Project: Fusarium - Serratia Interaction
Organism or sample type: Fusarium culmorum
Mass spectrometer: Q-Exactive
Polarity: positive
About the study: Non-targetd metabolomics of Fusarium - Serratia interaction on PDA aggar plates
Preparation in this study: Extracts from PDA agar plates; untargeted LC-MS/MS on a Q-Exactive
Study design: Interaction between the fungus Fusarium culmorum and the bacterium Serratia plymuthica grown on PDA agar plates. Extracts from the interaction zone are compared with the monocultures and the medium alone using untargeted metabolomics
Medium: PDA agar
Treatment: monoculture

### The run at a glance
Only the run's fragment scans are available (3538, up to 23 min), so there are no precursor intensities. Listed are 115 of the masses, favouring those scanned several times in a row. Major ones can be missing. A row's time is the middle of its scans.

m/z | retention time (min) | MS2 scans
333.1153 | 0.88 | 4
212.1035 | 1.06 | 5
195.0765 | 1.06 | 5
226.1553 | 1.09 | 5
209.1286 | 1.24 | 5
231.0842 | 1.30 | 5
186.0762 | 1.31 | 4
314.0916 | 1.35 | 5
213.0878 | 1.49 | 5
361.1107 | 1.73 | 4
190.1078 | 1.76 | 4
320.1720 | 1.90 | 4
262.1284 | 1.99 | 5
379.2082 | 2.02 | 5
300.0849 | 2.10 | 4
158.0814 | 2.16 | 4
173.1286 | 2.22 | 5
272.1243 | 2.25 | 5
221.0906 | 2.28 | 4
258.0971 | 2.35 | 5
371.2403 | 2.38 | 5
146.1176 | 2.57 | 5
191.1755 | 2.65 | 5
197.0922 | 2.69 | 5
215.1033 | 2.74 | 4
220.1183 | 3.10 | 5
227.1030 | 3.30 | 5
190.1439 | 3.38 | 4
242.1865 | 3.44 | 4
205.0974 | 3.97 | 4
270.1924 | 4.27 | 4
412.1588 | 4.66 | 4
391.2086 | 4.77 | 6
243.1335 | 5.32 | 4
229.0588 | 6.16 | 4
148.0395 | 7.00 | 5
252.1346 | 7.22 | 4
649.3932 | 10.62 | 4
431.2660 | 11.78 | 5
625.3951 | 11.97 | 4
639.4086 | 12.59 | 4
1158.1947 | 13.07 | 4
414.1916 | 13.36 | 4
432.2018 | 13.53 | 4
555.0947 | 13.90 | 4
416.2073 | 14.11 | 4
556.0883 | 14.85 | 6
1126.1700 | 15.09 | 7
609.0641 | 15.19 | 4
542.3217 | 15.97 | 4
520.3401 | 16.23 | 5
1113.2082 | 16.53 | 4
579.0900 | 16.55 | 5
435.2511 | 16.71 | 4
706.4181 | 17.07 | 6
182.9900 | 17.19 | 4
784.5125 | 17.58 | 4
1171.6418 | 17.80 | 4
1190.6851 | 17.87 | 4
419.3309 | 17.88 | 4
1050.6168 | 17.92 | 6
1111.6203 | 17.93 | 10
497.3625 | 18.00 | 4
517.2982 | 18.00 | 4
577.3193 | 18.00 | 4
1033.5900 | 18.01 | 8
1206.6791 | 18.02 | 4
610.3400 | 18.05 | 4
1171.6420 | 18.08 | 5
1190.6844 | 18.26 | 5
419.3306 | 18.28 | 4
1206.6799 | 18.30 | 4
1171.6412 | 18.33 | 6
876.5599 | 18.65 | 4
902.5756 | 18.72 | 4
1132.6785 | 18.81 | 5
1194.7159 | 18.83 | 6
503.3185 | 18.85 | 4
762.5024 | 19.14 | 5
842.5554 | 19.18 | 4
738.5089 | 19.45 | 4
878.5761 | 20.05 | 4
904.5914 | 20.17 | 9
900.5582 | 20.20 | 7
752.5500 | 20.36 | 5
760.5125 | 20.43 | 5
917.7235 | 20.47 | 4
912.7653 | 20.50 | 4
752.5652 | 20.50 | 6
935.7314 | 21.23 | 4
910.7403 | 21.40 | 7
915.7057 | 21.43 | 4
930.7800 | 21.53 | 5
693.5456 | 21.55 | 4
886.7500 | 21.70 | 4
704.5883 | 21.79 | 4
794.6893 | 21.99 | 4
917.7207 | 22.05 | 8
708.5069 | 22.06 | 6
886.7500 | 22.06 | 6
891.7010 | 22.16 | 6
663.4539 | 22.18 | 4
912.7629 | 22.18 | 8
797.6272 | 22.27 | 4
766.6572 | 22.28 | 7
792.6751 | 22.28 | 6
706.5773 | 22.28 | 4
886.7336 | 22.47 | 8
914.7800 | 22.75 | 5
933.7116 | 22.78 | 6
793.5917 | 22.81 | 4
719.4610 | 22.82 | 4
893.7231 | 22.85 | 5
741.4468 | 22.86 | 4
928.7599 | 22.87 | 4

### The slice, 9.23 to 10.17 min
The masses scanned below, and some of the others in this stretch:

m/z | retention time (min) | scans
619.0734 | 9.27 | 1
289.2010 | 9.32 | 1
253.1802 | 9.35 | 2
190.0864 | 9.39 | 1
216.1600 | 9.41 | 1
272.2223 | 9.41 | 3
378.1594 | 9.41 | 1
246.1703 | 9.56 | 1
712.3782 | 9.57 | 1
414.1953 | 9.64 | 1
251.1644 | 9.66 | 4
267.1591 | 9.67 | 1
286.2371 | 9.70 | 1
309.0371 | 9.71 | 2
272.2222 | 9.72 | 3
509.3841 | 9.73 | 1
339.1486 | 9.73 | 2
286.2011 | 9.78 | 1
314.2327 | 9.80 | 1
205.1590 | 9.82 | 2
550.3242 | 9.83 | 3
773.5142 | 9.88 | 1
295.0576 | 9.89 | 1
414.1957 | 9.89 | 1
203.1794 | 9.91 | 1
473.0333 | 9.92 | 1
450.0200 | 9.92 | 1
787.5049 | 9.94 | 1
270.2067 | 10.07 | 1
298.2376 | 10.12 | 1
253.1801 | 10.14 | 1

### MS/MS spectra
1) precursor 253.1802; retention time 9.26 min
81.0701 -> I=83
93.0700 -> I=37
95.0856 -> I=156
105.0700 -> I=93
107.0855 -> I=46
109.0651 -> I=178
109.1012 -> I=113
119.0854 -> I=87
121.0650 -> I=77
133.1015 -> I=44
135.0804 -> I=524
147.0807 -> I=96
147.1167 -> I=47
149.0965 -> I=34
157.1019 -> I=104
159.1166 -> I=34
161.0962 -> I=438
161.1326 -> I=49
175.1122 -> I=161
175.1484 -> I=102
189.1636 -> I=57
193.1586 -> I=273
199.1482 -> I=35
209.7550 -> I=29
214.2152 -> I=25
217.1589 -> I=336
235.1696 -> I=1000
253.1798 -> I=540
The ion is C15H25O3+.

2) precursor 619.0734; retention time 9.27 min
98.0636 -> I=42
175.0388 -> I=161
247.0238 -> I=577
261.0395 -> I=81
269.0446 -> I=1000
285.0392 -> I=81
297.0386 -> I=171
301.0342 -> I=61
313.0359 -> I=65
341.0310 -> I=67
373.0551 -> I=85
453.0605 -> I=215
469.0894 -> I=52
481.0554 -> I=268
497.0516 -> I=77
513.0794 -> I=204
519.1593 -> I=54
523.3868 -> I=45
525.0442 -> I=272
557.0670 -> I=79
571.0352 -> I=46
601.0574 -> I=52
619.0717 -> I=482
Formula candidates: C28H20NaO15+ 0.12.

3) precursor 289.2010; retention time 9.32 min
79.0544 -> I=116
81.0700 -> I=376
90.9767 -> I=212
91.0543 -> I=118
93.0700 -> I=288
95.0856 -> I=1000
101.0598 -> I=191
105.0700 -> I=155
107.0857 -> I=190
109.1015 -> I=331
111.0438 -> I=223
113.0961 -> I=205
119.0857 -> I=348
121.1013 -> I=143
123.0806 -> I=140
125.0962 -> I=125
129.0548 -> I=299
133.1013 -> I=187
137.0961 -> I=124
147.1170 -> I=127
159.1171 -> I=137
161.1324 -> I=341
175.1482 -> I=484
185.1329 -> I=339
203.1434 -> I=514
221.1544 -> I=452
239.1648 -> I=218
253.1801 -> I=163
Ion C15H29O5+, likely [M+H]+ of C15H28O5; structure open.

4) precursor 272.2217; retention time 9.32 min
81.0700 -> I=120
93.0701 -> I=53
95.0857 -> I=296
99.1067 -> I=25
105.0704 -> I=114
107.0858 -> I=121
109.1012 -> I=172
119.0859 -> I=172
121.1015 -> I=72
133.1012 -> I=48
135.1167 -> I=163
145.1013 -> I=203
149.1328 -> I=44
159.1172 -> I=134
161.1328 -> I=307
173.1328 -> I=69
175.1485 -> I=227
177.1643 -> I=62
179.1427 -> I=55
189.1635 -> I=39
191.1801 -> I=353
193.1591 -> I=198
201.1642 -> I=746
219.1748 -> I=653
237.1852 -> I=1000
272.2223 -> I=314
The ion is C15H30NO3+.

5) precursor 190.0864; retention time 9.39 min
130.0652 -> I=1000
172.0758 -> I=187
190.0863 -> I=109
Ion C11H12NO2+, likely [M+H]+ of C11H11NO2; structure open.
Candidates for C11H11NO2 [M+H]+, with the chance of each: 47% Indole-3-propionic acid, O=C(O)CCc1c[nH]c2ccccc12; 53% none of these

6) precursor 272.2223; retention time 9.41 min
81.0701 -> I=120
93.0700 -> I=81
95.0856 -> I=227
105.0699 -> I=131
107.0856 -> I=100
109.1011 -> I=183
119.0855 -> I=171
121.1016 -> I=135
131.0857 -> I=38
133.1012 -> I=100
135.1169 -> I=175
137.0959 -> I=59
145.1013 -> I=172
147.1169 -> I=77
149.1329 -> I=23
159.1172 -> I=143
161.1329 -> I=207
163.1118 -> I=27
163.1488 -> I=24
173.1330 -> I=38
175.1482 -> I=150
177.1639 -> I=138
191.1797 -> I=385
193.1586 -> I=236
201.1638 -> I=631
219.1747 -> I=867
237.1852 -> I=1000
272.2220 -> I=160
Ion C15H30NO3+, likely [M+NH4]+ of C15H26O3; structure open.

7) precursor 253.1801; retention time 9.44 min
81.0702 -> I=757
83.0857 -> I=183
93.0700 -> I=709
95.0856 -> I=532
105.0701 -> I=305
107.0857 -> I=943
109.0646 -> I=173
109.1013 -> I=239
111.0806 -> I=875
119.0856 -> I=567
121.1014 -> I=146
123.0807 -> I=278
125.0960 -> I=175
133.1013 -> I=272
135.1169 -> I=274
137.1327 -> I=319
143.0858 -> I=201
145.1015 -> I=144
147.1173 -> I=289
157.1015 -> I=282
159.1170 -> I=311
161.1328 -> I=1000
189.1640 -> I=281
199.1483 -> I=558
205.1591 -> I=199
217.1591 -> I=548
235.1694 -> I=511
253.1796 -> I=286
The ion is C15H25O3+.

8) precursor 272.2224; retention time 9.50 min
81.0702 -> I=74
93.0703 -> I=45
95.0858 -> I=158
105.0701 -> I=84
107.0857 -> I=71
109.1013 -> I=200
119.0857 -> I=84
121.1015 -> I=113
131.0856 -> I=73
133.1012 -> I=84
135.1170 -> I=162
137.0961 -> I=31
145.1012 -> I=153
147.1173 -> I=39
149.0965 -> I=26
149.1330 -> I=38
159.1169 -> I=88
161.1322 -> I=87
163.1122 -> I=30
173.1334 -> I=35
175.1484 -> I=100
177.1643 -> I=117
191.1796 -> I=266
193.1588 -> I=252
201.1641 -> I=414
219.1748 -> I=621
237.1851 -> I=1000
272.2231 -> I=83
Ion C15H30NO3+, likely [M+NH4]+ of C15H26O3; structure open.

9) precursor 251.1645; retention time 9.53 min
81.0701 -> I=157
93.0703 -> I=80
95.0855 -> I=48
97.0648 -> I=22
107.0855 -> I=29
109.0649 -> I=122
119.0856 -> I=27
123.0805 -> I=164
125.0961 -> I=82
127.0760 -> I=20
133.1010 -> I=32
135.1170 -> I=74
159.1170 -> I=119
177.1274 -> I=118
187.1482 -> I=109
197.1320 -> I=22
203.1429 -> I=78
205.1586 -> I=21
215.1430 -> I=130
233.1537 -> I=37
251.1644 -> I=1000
The ion is C15H23O3+.

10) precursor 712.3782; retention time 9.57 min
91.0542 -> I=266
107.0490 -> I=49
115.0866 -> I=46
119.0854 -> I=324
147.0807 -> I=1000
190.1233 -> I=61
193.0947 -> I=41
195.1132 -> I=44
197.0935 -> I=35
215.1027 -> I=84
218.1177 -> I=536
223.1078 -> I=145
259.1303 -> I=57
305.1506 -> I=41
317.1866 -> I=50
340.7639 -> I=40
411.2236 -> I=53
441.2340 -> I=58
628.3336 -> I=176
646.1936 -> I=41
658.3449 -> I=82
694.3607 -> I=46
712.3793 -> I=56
Fragments with one fitting formula: 119.0854 C9H11+, 91.0542 C7H7+.

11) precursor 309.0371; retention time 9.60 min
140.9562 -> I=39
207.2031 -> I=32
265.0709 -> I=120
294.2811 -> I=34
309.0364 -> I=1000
Tentative composition C15H10NaO6+.

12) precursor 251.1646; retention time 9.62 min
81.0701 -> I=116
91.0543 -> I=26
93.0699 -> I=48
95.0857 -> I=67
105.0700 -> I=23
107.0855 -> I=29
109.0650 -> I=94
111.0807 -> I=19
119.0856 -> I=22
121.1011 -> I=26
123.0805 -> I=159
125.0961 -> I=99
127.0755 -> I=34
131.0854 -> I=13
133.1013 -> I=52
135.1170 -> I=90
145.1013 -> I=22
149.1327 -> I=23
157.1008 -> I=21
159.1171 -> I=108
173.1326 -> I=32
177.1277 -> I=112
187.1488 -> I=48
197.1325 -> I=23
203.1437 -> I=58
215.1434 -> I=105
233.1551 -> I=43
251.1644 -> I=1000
The ion is C15H23O3+.

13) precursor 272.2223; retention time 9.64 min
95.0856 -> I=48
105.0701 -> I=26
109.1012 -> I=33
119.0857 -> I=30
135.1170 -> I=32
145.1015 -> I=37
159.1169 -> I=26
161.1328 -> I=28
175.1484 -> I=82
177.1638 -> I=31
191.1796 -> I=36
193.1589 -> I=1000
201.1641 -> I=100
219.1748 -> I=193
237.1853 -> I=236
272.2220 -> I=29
The ion is C15H30NO3+.

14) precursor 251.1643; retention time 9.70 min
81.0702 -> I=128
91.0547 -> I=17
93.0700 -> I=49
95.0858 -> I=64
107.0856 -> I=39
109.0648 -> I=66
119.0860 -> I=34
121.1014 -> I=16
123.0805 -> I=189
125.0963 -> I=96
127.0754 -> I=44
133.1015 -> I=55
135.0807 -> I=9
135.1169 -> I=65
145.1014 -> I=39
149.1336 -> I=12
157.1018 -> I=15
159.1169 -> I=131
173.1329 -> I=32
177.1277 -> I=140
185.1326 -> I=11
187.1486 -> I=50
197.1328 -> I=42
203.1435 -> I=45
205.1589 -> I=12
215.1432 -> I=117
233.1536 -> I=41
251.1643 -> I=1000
The ion is C15H23O3+.

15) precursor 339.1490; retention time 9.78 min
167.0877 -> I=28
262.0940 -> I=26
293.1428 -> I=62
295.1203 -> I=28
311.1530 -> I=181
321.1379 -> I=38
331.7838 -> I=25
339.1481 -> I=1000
Reads as metal adduct ion.

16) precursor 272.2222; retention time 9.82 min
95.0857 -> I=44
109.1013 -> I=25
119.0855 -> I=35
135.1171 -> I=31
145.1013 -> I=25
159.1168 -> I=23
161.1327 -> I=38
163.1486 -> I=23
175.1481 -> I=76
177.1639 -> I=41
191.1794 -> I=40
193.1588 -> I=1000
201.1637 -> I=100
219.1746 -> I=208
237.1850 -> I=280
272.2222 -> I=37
The ion is C15H30NO3+.

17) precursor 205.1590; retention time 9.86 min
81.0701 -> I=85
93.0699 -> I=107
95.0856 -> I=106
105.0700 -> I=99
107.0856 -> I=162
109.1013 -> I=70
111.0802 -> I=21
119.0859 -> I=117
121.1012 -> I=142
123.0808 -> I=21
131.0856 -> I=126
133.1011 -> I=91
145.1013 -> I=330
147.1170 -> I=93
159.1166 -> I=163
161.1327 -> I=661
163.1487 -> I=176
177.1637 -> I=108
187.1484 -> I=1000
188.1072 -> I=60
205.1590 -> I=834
The ion is C14H21O+.

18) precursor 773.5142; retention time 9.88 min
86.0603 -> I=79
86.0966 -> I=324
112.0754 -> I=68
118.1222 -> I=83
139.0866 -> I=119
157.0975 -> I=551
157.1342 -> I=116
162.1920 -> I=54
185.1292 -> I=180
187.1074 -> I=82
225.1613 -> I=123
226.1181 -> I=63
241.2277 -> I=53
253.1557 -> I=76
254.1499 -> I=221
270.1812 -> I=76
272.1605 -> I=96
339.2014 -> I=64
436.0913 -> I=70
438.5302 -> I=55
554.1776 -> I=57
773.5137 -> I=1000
Tentative composition C36H69N8O10+.

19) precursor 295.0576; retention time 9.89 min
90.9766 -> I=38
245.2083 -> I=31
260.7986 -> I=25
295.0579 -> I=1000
Tentative composition C15H12NaO5+.

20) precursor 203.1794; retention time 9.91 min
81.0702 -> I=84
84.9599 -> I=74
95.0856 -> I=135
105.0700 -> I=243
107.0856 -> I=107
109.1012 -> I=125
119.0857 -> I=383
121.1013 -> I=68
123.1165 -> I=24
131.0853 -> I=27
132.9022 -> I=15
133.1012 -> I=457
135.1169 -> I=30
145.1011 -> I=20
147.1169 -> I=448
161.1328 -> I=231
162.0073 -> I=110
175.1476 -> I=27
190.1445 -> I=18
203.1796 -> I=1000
The ion is C15H23+.

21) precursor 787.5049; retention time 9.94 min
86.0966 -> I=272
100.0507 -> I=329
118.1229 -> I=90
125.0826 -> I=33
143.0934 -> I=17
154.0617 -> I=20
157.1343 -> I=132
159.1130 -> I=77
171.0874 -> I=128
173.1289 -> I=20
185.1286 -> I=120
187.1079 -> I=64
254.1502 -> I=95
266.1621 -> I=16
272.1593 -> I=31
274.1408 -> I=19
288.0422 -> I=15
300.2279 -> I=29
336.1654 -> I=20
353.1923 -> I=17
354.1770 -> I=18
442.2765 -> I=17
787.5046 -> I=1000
Fragments with one fitting formula: 171.0874 C6H11N4O2+, 159.1130 C7H15N2O2+, 157.1343 C8H17N2O+, 118.1229 C6H16NO+, 86.0966 C5H12N+.

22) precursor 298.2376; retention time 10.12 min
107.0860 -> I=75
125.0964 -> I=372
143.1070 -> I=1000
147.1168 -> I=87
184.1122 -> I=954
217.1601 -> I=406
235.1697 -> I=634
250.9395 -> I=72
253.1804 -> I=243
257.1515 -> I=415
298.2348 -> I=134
Tentative composition C17H32NO3+.

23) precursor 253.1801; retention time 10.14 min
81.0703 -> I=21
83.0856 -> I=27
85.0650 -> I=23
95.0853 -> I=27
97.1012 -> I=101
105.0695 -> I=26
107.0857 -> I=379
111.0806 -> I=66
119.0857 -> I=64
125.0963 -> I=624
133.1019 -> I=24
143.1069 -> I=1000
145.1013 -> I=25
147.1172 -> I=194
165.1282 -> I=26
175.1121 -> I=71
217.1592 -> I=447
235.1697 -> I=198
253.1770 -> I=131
The ion is C15H25O3+.

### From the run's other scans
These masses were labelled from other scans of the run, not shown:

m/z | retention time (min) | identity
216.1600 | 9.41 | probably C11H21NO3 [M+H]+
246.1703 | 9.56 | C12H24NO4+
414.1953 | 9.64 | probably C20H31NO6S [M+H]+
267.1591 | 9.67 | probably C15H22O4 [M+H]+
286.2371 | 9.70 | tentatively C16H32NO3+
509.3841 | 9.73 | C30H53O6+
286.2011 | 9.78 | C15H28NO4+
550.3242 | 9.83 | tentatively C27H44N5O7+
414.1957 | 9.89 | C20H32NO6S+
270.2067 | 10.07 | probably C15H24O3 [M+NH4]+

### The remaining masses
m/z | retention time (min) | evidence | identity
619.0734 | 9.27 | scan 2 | no label
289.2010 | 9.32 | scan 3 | probably C15H28O5 [M+H]+
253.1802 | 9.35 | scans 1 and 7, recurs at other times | C15H25O3+ (perhaps background, or a peak's tail)
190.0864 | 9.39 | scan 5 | probably C11H11NO2 [M+H]+
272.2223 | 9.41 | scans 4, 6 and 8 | probably C15H26O3 [M+NH4]+
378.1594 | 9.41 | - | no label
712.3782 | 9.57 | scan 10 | no label
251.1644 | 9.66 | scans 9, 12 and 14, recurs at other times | C15H23O3+ (perhaps background, or a peak's tail)
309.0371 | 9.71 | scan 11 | tentatively C15H10NaO6+
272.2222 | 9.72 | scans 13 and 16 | C15H30NO3+
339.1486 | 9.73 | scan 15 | probably a metal adduct ion
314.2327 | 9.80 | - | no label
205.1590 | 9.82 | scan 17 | C14H21O+
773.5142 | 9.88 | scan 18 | tentatively C36H69N8O10+
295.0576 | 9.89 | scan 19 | tentatively C15H12NaO5+
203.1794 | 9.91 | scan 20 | C15H23+
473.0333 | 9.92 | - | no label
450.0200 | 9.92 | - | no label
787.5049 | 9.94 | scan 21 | no label
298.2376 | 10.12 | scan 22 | tentatively C17H32NO3+
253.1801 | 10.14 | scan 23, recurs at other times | C15H25O3+ (perhaps background, or a peak's tail)